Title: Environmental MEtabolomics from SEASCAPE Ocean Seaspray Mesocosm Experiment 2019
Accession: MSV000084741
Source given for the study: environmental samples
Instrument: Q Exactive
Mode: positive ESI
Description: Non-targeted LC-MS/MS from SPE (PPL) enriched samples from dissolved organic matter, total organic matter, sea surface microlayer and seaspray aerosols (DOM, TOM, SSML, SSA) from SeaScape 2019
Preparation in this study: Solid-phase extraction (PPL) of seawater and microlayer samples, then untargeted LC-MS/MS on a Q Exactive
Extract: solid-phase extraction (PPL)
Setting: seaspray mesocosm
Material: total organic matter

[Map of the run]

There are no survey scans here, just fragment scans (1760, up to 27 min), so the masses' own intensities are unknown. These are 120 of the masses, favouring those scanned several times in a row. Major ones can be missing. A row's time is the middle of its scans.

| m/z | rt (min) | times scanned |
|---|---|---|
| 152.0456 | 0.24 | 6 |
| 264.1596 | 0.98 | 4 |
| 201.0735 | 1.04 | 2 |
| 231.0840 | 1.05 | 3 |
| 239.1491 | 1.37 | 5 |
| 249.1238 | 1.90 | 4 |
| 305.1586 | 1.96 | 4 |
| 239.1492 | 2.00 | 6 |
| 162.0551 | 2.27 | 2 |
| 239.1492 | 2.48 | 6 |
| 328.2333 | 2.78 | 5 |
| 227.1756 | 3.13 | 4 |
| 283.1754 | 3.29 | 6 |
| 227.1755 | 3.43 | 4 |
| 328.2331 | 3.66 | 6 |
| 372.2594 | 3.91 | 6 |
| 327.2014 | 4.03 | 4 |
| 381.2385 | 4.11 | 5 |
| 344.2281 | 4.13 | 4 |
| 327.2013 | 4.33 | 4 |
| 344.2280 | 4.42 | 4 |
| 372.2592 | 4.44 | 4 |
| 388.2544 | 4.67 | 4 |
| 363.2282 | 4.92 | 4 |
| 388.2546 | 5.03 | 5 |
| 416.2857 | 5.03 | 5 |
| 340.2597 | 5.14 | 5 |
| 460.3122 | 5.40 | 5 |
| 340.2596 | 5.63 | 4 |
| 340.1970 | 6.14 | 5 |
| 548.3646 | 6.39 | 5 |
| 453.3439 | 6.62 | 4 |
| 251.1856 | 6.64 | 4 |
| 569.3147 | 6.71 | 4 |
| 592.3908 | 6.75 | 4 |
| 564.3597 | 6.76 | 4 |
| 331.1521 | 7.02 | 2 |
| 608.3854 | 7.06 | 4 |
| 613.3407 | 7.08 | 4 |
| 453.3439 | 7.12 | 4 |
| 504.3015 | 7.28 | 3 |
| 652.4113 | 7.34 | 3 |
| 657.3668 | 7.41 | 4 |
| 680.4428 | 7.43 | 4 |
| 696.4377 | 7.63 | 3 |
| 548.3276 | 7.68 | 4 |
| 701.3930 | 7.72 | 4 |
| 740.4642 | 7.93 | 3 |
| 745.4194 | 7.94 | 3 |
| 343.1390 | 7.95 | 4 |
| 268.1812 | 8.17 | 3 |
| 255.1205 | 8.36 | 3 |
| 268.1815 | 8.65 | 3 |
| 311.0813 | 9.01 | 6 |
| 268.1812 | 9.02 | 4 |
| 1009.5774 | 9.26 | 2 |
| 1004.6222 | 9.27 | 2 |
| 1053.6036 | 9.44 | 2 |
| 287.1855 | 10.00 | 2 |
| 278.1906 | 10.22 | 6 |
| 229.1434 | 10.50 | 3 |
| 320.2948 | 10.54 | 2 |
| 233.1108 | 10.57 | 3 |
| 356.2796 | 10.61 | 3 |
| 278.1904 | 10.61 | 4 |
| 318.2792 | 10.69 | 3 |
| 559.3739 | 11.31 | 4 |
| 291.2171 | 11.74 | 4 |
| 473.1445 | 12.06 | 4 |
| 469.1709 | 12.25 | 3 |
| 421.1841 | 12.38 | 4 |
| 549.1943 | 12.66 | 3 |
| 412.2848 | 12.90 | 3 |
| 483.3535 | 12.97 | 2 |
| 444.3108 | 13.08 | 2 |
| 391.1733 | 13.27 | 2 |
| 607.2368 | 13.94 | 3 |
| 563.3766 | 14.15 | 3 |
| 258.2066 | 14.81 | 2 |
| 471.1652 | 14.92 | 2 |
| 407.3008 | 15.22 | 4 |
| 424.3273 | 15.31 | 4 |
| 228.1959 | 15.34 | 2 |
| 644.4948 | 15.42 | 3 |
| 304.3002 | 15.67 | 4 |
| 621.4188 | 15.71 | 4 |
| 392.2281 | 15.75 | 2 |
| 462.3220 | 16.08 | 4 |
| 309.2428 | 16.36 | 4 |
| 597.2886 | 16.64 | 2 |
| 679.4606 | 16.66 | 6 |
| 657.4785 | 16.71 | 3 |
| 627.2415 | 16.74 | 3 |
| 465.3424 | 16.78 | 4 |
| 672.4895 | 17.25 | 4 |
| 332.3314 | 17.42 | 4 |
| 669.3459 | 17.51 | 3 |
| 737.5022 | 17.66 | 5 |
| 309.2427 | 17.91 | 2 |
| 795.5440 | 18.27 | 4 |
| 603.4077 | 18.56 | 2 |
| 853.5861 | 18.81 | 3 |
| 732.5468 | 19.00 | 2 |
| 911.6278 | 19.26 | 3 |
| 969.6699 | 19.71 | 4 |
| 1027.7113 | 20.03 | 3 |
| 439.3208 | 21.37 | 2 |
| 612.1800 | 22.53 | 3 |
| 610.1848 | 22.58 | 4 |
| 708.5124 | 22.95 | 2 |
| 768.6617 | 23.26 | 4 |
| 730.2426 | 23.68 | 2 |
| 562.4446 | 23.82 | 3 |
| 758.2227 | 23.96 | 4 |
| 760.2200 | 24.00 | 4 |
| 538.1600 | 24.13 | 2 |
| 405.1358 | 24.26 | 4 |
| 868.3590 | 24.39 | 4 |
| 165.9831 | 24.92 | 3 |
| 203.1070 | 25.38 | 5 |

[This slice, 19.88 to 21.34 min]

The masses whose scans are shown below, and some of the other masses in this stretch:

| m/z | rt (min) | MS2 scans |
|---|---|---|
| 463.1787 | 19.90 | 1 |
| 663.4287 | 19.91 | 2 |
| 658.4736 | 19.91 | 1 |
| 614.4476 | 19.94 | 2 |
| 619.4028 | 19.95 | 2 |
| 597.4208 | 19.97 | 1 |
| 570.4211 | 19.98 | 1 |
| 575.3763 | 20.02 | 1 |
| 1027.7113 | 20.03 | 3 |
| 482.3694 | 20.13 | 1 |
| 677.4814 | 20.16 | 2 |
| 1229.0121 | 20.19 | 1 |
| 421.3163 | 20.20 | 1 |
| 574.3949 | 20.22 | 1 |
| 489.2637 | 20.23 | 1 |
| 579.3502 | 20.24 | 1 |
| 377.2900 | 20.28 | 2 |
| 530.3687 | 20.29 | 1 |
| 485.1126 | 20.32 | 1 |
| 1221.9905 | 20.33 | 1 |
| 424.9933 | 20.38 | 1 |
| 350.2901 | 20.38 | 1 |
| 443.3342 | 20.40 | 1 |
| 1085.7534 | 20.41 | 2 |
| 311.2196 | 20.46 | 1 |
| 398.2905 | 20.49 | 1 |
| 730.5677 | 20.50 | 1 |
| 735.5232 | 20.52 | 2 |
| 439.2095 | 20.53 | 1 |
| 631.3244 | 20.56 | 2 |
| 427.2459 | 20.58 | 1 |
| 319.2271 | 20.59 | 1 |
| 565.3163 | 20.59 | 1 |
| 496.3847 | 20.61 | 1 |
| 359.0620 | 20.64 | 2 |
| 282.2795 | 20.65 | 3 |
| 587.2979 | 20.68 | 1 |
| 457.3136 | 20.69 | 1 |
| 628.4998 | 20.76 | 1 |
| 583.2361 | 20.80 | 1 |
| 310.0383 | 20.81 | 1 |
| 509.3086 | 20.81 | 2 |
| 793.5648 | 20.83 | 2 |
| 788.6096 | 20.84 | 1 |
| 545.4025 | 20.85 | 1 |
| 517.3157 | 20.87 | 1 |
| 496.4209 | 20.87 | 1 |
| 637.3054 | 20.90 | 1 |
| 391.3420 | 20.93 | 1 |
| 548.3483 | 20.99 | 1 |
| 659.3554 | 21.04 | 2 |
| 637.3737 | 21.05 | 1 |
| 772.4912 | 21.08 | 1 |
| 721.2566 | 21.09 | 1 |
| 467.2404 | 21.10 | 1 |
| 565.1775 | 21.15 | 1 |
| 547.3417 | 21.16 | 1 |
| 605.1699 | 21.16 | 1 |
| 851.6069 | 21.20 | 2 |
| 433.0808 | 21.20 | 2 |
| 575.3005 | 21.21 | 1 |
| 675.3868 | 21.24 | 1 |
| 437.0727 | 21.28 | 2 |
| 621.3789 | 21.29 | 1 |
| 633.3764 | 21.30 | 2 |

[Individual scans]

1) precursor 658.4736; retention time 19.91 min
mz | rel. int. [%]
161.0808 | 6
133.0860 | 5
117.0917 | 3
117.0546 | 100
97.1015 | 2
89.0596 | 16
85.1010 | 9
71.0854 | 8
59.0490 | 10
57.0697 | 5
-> Likely formula C32H64O12 ([M+NH4]+, ion C32H68NO12+). Estimated probability 0.99. Class: Carboxylic acids and derivatives.
Assigned peaks:
m/z 57.0697 C4H9+
m/z 59.0490 C3H7O+
m/z 71.0854 C5H11+
m/z 85.1010 C6H13+
m/z 89.0596 C4H9O2+
m/z 117.0546 C5H9O3+
m/z 133.0860 C6H13O3+
m/z 161.0808 C7H13O4+
Ranked candidates for C32H64O12 [M+NH4]+:
CCCCCCCCCCCOCCOCCOCCOCCOCCOCCOCCOCCOCCOCC(=O)OC (in silico) (0.21)
none of these (0.79)

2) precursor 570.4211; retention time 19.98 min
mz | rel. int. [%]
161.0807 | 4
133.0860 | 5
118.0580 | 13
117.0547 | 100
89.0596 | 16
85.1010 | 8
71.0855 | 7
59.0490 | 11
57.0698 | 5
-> Likely formula C28H56O10 ([M+NH4]+, ion C28H60NO10+). Estimated probability 0.99. Class: Carboxylic acids and derivatives.
Assigned peaks:
m/z 57.0698 C4H9+
m/z 59.0490 C3H7O+
m/z 71.0855 C5H11+
m/z 85.1010 C6H13+
m/z 89.0596 C4H9O2+
m/z 117.0547 C5H9O3+
m/z 133.0860 C6H13O3+
m/z 161.0807 C7H13O4+
Ranked candidates for C28H56O10 [M+NH4]+:
CCCCCCCCCCCOCCOCCOCCOCCOCCOCCOCCOCC(=O)OC (in silico) (0.19)
CCCCCCCCCCOCCOCCOCCOCCOCCOCCOCCOCCC(=O)OC (0.06)
none of these (0.75)

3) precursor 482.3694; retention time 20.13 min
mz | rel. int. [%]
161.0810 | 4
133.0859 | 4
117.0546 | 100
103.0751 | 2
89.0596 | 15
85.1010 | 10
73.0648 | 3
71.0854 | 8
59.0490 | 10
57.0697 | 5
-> Likely formula C24H48O8 ([M+NH4]+, ion C24H52NO8+). Estimated probability 0.93.
Assigned peaks:
m/z 57.0697 C4H9+
m/z 59.0490 C3H7O+
m/z 71.0854 C5H11+
m/z 85.1010 C6H13+
m/z 89.0596 C4H9O2+
m/z 117.0546 C5H9O3+
m/z 133.0859 C6H13O3+
m/z 161.0810 C7H13O4+
Ranked candidates for C24H48O8 [M+NH4]+:
CCCCCCCCCCCOCCOCCOCCOCCOCCOCC(=O)OC (in silico) (0.17)
none of these (0.83)

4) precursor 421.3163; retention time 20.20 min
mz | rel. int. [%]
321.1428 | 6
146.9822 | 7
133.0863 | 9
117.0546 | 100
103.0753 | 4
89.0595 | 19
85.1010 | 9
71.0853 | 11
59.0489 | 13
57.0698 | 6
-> Likely formula C22H44O7 ([M+H]+, ion C22H45O7+). Estimated probability 0.86. Class: Carboxylic acids and derivatives.
Assigned peaks:
m/z 57.0698 C4H9+
m/z 59.0489 C3H7O+
m/z 71.0853 C5H11+
m/z 85.1010 C6H13+
m/z 89.0595 C4H9O2+
m/z 117.0546 C5H9O3+
m/z 133.0863 C6H13O3+
Ranked candidates for C22H44O7 [M+H]+:
CCCCCCCCCCCOCCOCCOCCOCCOCC(=O)OC (in silico) (0.10)
none of these (0.90)

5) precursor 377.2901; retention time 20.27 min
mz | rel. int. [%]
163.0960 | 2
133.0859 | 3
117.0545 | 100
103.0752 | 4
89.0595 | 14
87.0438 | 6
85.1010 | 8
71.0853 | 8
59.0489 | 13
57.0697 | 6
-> Likely formula C20H40O6 ([M+H]+, ion C20H41O6+). Estimated probability 0.99.
Assigned peaks:
m/z 57.0697 C4H9+
m/z 59.0489 C3H7O+
m/z 71.0853 C5H11+
m/z 85.1010 C6H13+
m/z 87.0438 C4H7O2+
m/z 89.0595 C4H9O2+
m/z 117.0545 C5H9O3+
Ranked candidates for C20H40O6 [M+H]+:
CCCCCCCCCCCOCCOCCOCCOCC(=O)OC (in silico) (0.15)
none of these (0.85)

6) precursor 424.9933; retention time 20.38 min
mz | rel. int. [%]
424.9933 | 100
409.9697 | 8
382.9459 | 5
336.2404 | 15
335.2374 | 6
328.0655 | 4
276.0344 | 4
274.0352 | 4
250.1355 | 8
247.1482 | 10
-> Mass differences fit C3H6 to 382.9459.

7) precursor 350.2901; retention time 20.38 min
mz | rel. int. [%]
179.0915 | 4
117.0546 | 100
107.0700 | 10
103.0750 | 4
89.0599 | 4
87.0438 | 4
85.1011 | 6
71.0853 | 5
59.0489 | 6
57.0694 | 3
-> Formula C18H36O5 ([M+NH4]+), rings plus double bonds: 1. No structure assigned.
Assigned peaks:
m/z 59.0489 C3H7O+
m/z 71.0853 C5H11+
m/z 85.1011 C6H13+
m/z 87.0438 C4H7O2+
m/z 107.0700 C4H11O3+
m/z 117.0546 C5H9O3+

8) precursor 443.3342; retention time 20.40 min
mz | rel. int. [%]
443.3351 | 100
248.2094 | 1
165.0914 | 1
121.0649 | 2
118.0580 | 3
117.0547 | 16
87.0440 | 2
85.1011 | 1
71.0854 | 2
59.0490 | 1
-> Tentative composition C23H48NaO6+. This ion alone may not settle the call. Estimated probability 0.60.
Assigned peaks:
m/z 59.0490 C3H7O+
m/z 71.0854 C5H11+
m/z 85.1011 C6H13+
m/z 87.0440 C4H7O2+
m/z 117.0547 C5H9O3+
m/z 121.0649 C8H9O+
m/z 165.0914 C10H13O2+
m/z 443.3351 C23H48NaO6+ precursor

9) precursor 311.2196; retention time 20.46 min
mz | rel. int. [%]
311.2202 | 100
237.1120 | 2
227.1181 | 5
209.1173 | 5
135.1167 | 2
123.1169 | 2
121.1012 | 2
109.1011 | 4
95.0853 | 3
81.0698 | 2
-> Likely formula C16H32O4 ([M+Na]+, ion C16H32NaO4+). Estimated probability 0.87.
Assigned peaks:
m/z 81.0698 C6H9+
m/z 95.0853 C7H11+
m/z 109.1011 C8H13+
m/z 121.1012 C9H13+
m/z 123.1169 C9H15+
m/z 135.1167 C10H15+
m/z 311.2202 C16H32NaO4+ precursor

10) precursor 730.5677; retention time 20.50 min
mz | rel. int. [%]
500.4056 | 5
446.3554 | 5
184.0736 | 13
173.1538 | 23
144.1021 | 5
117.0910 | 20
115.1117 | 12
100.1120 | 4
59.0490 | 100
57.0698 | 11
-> Likely formula C37H76O12 ([M+NH4]+, ion C37H80NO12+). Estimated probability 0.87.
Assigned peaks:
m/z 57.0698 C4H9+
m/z 59.0490 C3H7O+
m/z 115.1117 C7H15O+
m/z 117.0910 C6H13O2+
m/z 173.1538 C10H21O2+
Ranked candidates for C37H76O12 [M+NH4]+:
CCCCOCC(C)OCC(C)OCC(C)OCC(C)OCC(C)OCC(C)OCC(C)OCC(C)OCC(C)OCC(C)OCC(C)O (0.35)
CCCCOC(C)COC(C)COC(C)COC(C)COC(C)COC(C)COC(C)COC(C)COC(C)COC(C)COC(C)CO (0.20)
CCCCOCCCOCCCOCCCOCCCOCCCOCCCOCCCOCCCOCCCOCCCOCCCO (0.03)
none of these (0.42)

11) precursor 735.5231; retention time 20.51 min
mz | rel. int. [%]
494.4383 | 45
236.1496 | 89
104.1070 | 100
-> Comes out with scan 10, and together they fit one molecule, C37H76O12, as [M+NH4]+ there and [M+Na]+ here. So this ion is probably C37H76NaO12+.

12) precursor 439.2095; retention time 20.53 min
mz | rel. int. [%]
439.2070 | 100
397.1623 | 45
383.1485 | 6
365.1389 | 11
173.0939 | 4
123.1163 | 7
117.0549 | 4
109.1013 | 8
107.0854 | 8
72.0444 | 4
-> Tentative composition C24H32NaO6+. Estimated probability 0.70.
Assigned peaks:
m/z 107.0854 C8H11+
m/z 109.1013 C8H13+
m/z 117.0549 C5H9O3+
m/z 123.1163 C9H15+
m/z 173.0939 C10H14NaO+
m/z 397.1623 C21H26NaO6+ loss of C3H6
m/z 439.2070 C24H32NaO6+ precursor

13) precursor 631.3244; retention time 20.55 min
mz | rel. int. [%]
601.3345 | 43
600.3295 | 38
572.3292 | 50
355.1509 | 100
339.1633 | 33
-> Tentative composition C36H48NaO8+. A better scan would help confirm this.

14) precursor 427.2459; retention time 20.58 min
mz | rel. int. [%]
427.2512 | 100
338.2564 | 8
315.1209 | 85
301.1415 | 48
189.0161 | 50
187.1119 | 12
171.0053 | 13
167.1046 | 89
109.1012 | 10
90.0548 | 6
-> Tentative formulas, best first: C24H36NaO5+ 0.17. By mass alone: 109.1012 C8H13+, 90.0548 C3H8NO2+.

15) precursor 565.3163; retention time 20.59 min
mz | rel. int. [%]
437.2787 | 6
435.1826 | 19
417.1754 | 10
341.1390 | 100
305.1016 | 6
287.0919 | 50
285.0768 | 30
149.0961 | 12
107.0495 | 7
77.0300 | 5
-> Tentative composition C34H45O7+. Estimated probability 0.73.
Assigned peaks:
m/z 107.0495 C7H7O+
m/z 149.0961 C10H13O+
m/z 285.0768 C16H13O5+
m/z 287.0919 C16H15O5+
m/z 305.1016 C16H17O6+
m/z 341.1390 C20H21O5+

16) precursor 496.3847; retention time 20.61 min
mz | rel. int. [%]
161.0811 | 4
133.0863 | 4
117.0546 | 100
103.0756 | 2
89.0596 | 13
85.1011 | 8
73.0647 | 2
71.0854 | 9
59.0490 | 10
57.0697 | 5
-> Likely CCCCCCCCCCCCOCCOCCOCCOCCOCCOCC(=O)OC or a close isomer (C25H50O8, [M+NH4]+). Estimated probability 0.72.
Assigned peaks:
m/z 57.0697 C4H9+
m/z 59.0490 C3H7O+
m/z 71.0854 C5H11+
m/z 85.1011 C6H13+
m/z 89.0596 C4H9O2+
m/z 117.0546 C5H9O3+
m/z 133.0863 C6H13O3+

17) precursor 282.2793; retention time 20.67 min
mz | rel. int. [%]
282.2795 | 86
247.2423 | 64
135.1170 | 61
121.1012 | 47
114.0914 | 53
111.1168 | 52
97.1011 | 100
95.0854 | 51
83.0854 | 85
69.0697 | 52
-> Tentatively the lipid FA 18:1 amide (C18H35NO, [M+H]+). Estimated probability 0.52.
Assigned peaks:
m/z 69.0697 C5H9+
m/z 83.0854 C6H11+
m/z 95.0854 C7H11+
m/z 97.1011 C7H13+
m/z 111.1168 C8H15+
m/z 114.0914 C6H12NO+
m/z 121.1012 C9H13+
m/z 135.1170 C10H15+
m/z 247.2423 C18H31+ loss of H2O + NH3
m/z 282.2795 C18H36NO+ precursor

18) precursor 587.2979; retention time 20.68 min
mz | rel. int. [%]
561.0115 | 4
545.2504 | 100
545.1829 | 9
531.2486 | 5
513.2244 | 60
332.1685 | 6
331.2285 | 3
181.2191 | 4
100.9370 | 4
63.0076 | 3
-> Tentative composition C34H44NaO7+. Estimated probability 0.74.
Assigned peaks:
m/z 513.2244 C30H34NaO6+ loss of C4H10O
m/z 545.2504 C31H38NaO7+ loss of C3H6

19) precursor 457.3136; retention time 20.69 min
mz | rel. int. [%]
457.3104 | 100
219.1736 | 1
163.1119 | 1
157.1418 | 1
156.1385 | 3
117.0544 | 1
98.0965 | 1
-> By mass alone: 163.1119 C11H15O+, 156.1385 C9H18NO+, 117.0544 C5H9O3+, 98.0965 C6H12N+.

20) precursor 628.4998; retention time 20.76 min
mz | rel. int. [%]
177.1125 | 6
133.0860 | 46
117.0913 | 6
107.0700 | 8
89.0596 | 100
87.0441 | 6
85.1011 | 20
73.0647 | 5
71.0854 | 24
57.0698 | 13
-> Level 3: related to the [M+NH4]+ ion of Polidocanol, CCCCCCCCCCCCOCCOCCOCCOCCOCCOCCOCCOCCOCCO, with +C2H4 (+28.0313 Da). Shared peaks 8, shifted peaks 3. Ion C32H70NO10+, neutral C32H66O10. Treat the relationship as a lead only.
Assigned peaks:
m/z 57.0698 C4H9+
m/z 71.0854 C5H11+
m/z 73.0647 C4H9O+
m/z 85.1011 C6H13+
m/z 87.0441 C4H7O2+
m/z 89.0596 C4H9O2+
m/z 107.0700 C4H11O3+
m/z 117.0913 C6H13O2+
m/z 133.0860 C6H13O3+
m/z 177.1125 C8H17O4+

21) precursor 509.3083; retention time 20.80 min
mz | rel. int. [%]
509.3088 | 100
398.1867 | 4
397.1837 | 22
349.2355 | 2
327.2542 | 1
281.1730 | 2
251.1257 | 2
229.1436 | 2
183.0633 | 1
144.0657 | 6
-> By mass alone: 144.0657 C6H10NO3+.

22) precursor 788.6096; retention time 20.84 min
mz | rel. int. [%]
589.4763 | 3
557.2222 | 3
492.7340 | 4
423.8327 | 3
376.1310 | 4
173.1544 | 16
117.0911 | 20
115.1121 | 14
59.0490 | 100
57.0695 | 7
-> Likely formula C40H82O13 ([M+NH4]+, ion C40H86NO13+). Estimated probability 0.86.
Assigned peaks:
m/z 57.0695 C4H9+
m/z 59.0490 C3H7O+
m/z 115.1121 C7H15O+
m/z 117.0911 C6H13O2+
m/z 173.1544 C10H21O2+
Ranked candidates for C40H82O13 [M+NH4]+:
CCCCOCC(C)OCC(C)OCC(C)OCC(C)OCC(C)OCC(C)OCC(C)OCC(C)OCC(C)OCC(C)OCC(C)OCC(C)O (0.40)
CCCCOC(C)COC(C)COC(C)COC(C)COC(C)COC(C)COC(C)COC(C)COC(C)COC(C)COC(C)COC(C)CO (0.26)
none of these (0.34)

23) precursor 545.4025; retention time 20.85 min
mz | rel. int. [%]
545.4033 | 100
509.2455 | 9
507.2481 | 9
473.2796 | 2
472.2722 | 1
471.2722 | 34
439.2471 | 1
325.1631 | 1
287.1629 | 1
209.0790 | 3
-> Tentative composition C28H58NaO8+. This ion alone may not settle the call.

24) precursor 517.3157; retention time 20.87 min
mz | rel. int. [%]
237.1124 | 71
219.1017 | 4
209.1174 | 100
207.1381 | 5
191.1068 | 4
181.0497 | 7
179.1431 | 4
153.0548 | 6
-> Composition C30H45O7+; not identified further. Estimated probability 0.99.
Assigned peaks:
m/z 153.0548 C8H9O3+
m/z 181.0497 C9H9O4+
m/z 191.1068 C12H15O2+
m/z 207.1381 C13H19O2+
m/z 209.1174 C12H17O3+
m/z 219.1017 C13H15O3+
m/z 237.1124 C13H17O4+

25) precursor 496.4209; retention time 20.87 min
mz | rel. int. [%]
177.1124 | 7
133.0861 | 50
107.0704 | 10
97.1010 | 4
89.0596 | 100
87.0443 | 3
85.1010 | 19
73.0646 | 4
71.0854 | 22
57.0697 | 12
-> Tentatively 3,6,9,12,15,18-Hexaoxadotriacontan-1-ol, CCCCCCCCCCCCCCOCCOCCOCCOCCOCCOCCO or a related isomer (C26H54O7, [M+NH4]+). Estimated probability 0.58.
Assigned peaks:
m/z 57.0697 C4H9+
m/z 71.0854 C5H11+
m/z 73.0646 C4H9O+
m/z 85.1010 C6H13+
m/z 107.0704 C4H11O3+

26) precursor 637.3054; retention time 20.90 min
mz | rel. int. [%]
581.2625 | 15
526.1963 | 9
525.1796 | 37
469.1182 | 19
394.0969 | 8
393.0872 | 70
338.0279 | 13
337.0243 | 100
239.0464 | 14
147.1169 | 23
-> Likely formula C33H50O8P2 ([M+H]+, ion C33H51O8P2+). Estimated probability 0.76.
Assigned peaks:
m/z 147.1169 C11H15+
m/z 239.0464 C11H12O4P+
m/z 337.0243 C11H15O8P2+
m/z 393.0872 C15H23O8P2+
m/z 469.1182 C21H27O8P2+
m/z 525.1796 C25H35O8P2+
Ranked candidates for C33H50O8P2 [M+H]+:
CC(C)(C)c1ccc(OP2(=O)OCC3(CO2)COP(=O)(Oc2ccc(C(C)(C)C)cc2C(C)(C)C)OC3)c(C(C)(C)C)c1 (0.48)
none of these (0.52)

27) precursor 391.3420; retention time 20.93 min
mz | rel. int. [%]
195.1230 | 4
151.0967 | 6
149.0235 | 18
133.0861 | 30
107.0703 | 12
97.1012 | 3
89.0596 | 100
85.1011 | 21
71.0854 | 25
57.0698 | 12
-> Tentatively 2-[2-[2-(2-tetradecoxyethoxy)ethoxy]ethoxy]ethanol, CCCCCCCCCCCCCCOCCOCCOCCOCCO or a related isomer (C22H46O5, [M+H]+). Estimated probability 0.65. Class: Organooxygen compounds.
Assigned peaks:
m/z 57.0698 C4H9+
m/z 71.0854 C5H11+
m/z 85.1011 C6H13+
m/z 107.0703 C4H11O3+
m/z 151.0967 C6H15O4+
m/z 195.1230 C8H19O5+

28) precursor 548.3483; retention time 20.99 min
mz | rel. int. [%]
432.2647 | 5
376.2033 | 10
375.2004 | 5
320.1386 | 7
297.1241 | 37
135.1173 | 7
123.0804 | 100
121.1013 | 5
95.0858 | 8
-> Tentative formulas, best first: C33H46N3O4+ 0.55. If C33H46N3O4+: peaks explained: 432.2647 C27H34N3O2+, 320.1386 C19H18N3O2+, 297.1241 C17H17N2O3+, 135.1173 C10H15+, 123.0804 C8H11O+, 121.1013 C9H13+, 95.0858 C7H11+.

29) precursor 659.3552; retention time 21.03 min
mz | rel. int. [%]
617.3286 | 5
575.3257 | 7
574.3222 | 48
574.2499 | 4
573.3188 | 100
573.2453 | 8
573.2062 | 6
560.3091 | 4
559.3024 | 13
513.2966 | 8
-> Tentative composition C38H52NaO8+. This ion alone may not settle the call. Estimated probability 0.79.
Assigned peaks:
m/z 513.2966 C32H42NaO4+
m/z 559.3024 C33H44NaO6+
m/z 573.2453 C32H38NaO8+ loss of C6H14
m/z 573.3188 C34H46NaO6+ loss of C4H6O2

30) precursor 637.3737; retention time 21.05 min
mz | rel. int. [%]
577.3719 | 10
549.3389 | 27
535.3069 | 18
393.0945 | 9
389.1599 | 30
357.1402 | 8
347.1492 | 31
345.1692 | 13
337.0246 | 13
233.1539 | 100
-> Tentative composition C38H53O8+. Estimated probability 0.81.
Assigned peaks:
m/z 233.1539 C15H21O2+
m/z 345.1692 C20H25O5+
m/z 347.1492 C19H23O6+
m/z 389.1599 C21H25O7+
m/z 535.3069 C33H43O6+

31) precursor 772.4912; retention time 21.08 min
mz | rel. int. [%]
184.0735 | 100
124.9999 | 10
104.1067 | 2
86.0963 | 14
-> phosphatidylcholine; PC 36:9; C44H70NO8P; [M+H]+. Sum composition; the individual chains are not resolved.
Assigned peaks:
m/z 86.0963 C5H12N+
m/z 124.9999 C2H6O4P+
m/z 184.0735 C5H15NO4P+

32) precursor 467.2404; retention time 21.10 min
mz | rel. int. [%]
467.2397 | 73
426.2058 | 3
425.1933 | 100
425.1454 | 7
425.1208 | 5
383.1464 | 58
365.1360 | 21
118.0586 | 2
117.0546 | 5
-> Mass differences fit C3H6 to 425.1933. By mass alone: 117.0546 C5H9O3+.

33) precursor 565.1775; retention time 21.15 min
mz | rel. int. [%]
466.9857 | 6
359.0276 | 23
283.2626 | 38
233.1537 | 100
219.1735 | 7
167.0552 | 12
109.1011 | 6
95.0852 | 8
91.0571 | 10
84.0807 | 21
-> By mass alone: 109.1011 C8H13+, 95.0852 C7H11+, 84.0807 C5H10N+. Often a marker: 84.0807 (lysine or pipecolate immonium); isomers are possible.

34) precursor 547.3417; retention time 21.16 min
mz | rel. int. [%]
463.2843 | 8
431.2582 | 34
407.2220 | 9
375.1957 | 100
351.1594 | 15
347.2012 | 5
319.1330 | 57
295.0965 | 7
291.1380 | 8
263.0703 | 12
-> Tentative formulas, best first: C35H47O5+ 0.77. If C35H47O5+: assigned ions: 463.2843 C30H39O4+, 431.2582 C29H35O3+, 407.2220 C26H31O4+, 375.1957 C25H27O3+, 351.1594 C22H23O4+, 347.2012 C24H27O2+, 319.1330 C21H19O3+, 295.0965 C18H15O4+, 291.1380 C20H19O2+, 263.0703 C17H11O3+.

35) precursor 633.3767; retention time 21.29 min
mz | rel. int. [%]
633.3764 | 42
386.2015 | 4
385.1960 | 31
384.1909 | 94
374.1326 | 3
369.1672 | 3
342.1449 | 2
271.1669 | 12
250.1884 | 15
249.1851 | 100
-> Tentative composition C37H54NaO7+. Estimated probability 0.68.
Assigned peaks:
m/z 249.1851 C16H25O2+
m/z 271.1669 C16H24NaO2+
m/z 384.1909 C21H29NaO5+•
m/z 633.3764 C37H54NaO7+ precursor

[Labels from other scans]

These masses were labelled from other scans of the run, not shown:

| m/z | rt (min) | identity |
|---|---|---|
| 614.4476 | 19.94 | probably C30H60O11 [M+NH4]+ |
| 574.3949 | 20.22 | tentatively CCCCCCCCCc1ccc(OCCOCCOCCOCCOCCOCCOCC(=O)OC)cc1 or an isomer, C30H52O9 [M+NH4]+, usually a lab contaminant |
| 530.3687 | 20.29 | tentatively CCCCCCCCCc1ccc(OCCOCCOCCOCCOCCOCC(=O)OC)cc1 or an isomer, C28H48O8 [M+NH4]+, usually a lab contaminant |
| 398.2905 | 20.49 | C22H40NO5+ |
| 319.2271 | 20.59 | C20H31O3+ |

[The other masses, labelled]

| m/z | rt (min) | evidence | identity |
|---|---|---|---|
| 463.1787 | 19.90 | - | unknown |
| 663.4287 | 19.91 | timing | probably [M+Na]+ of the molecule that gives 658.4736 (C32H64O12) |
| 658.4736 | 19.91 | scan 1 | probably C32H64O12 [M+NH4]+ |
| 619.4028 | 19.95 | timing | probably [M+Na]+ of the molecule that gives 614.4476 (C30H60O11) |
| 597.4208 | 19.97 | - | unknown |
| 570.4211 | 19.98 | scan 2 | probably C28H56O10 [M+NH4]+ |
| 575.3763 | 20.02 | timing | probably [M+Na]+ of the molecule that gives 570.4211 (C28H56O10) |
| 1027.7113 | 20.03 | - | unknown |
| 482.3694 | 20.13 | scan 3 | probably C24H48O8 [M+NH4]+ |
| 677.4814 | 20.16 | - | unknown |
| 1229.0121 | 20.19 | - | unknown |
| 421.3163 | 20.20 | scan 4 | probably C22H44O7 [M+H]+ |
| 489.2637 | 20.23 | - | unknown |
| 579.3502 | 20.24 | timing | probably [M+Na]+ of the molecule that gives 574.3949 (C30H52O9), usually a lab contaminant |
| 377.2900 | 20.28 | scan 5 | probably C20H40O6 [M+H]+ |
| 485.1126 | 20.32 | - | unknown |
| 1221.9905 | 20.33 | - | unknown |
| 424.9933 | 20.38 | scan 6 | unknown |
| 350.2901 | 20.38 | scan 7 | probably C18H36O5 [M+NH4]+ |
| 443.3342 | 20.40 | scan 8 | tentatively C23H48NaO6+ |
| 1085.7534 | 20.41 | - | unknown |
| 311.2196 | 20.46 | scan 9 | probably C16H32O4 [M+Na]+ |
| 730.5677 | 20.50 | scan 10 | probably C37H76O12 [M+NH4]+ |
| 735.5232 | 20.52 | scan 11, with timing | probably [M+Na]+ of the molecule that gives 730.5677 (C37H76O12) |
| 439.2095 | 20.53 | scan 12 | tentatively C24H32NaO6+ |
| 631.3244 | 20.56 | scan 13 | tentatively C36H48NaO8+ |
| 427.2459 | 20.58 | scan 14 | unknown |
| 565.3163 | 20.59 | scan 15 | tentatively C34H45O7+ |
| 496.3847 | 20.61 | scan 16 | likely CCCCCCCCCCCCOCCOCCOCCOCCOCCOCC(=O)OC or an isomer, C25H50O8 [M+NH4]+, usually a lab contaminant |
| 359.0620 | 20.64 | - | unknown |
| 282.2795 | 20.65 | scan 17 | tentatively FA 18:1 amide, C18H35NO [M+H]+, usually a lab contaminant |
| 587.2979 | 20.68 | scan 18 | tentatively C34H44NaO7+ |
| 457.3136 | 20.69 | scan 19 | unknown |
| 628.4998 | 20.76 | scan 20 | probably C32H66O10 [M+NH4]+ |
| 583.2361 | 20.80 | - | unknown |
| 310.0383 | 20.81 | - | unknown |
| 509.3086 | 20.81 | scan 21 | unknown |
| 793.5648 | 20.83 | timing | probably [M+Na]+ of the molecule that gives 788.6096 (C40H82O13) |
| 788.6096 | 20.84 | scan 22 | probably C40H82O13 [M+NH4]+ |
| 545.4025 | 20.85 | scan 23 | tentatively C28H58NaO8+ |
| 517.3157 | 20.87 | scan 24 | C30H45O7+ |
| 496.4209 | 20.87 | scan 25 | tentatively 3,6,9,12,15,18-Hexaoxadotriacontan-1-ol or an isomer, C26H54O7 [M+NH4]+, usually a lab contaminant |
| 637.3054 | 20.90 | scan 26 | probably C33H50O8P2 [M+H]+ |
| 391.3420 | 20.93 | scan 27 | tentatively 2-[2-[2-(2-tetradecoxyethoxy)ethoxy]ethoxy]ethanol or an isomer, C22H46O5 [M+H]+, usually a lab contaminant |
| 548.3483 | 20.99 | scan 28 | unknown |
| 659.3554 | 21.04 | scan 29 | tentatively C38H52NaO8+ |
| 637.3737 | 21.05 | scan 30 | tentatively C38H53O8+ |
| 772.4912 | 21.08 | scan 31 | PC 36:9, C44H70NO8P [M+H]+ |
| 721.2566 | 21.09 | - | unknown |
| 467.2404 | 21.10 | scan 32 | unknown |
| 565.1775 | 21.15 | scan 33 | unknown |
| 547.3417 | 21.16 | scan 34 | unknown |
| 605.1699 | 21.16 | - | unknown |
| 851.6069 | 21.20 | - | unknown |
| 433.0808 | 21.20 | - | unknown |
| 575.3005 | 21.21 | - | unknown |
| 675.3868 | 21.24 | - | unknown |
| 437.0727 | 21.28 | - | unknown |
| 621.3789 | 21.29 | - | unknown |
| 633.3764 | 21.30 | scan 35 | tentatively C37H54NaO7+ |

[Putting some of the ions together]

- At 19.91 min, 2 masses probably come from one molecule, C32H64O12: 658.4736 [M+NH4]+ and 663.4287 [M+Na]+.
- At 19.94 min, 2 masses probably come from one molecule, C30H60O11: 614.4476 [M+NH4]+ and 619.4028 [M+Na]+.
- At 19.98 min, 2 masses probably come from one molecule, C28H56O10: 570.4211 [M+NH4]+ and 575.3763 [M+Na]+.
- At 20.22 min, 2 masses probably come from one molecule, tentatively CCCCCCCCCc1ccc(OCCOCCOCCOCCOCCOCCOCC(=O)OC)cc1 or an isomer (C30H52O9), usually a lab contaminant: 574.3949 [M+NH4]+ and 579.3502 [M+Na]+.
- At 20.50 min, 2 masses probably come from one molecule, C37H76O12: 730.5677 [M+NH4]+ and 735.5232 [M+Na]+.
- At 20.84 min, 2 masses probably come from one molecule, C40H82O13: 788.6096 [M+NH4]+ and 793.5648 [M+Na]+.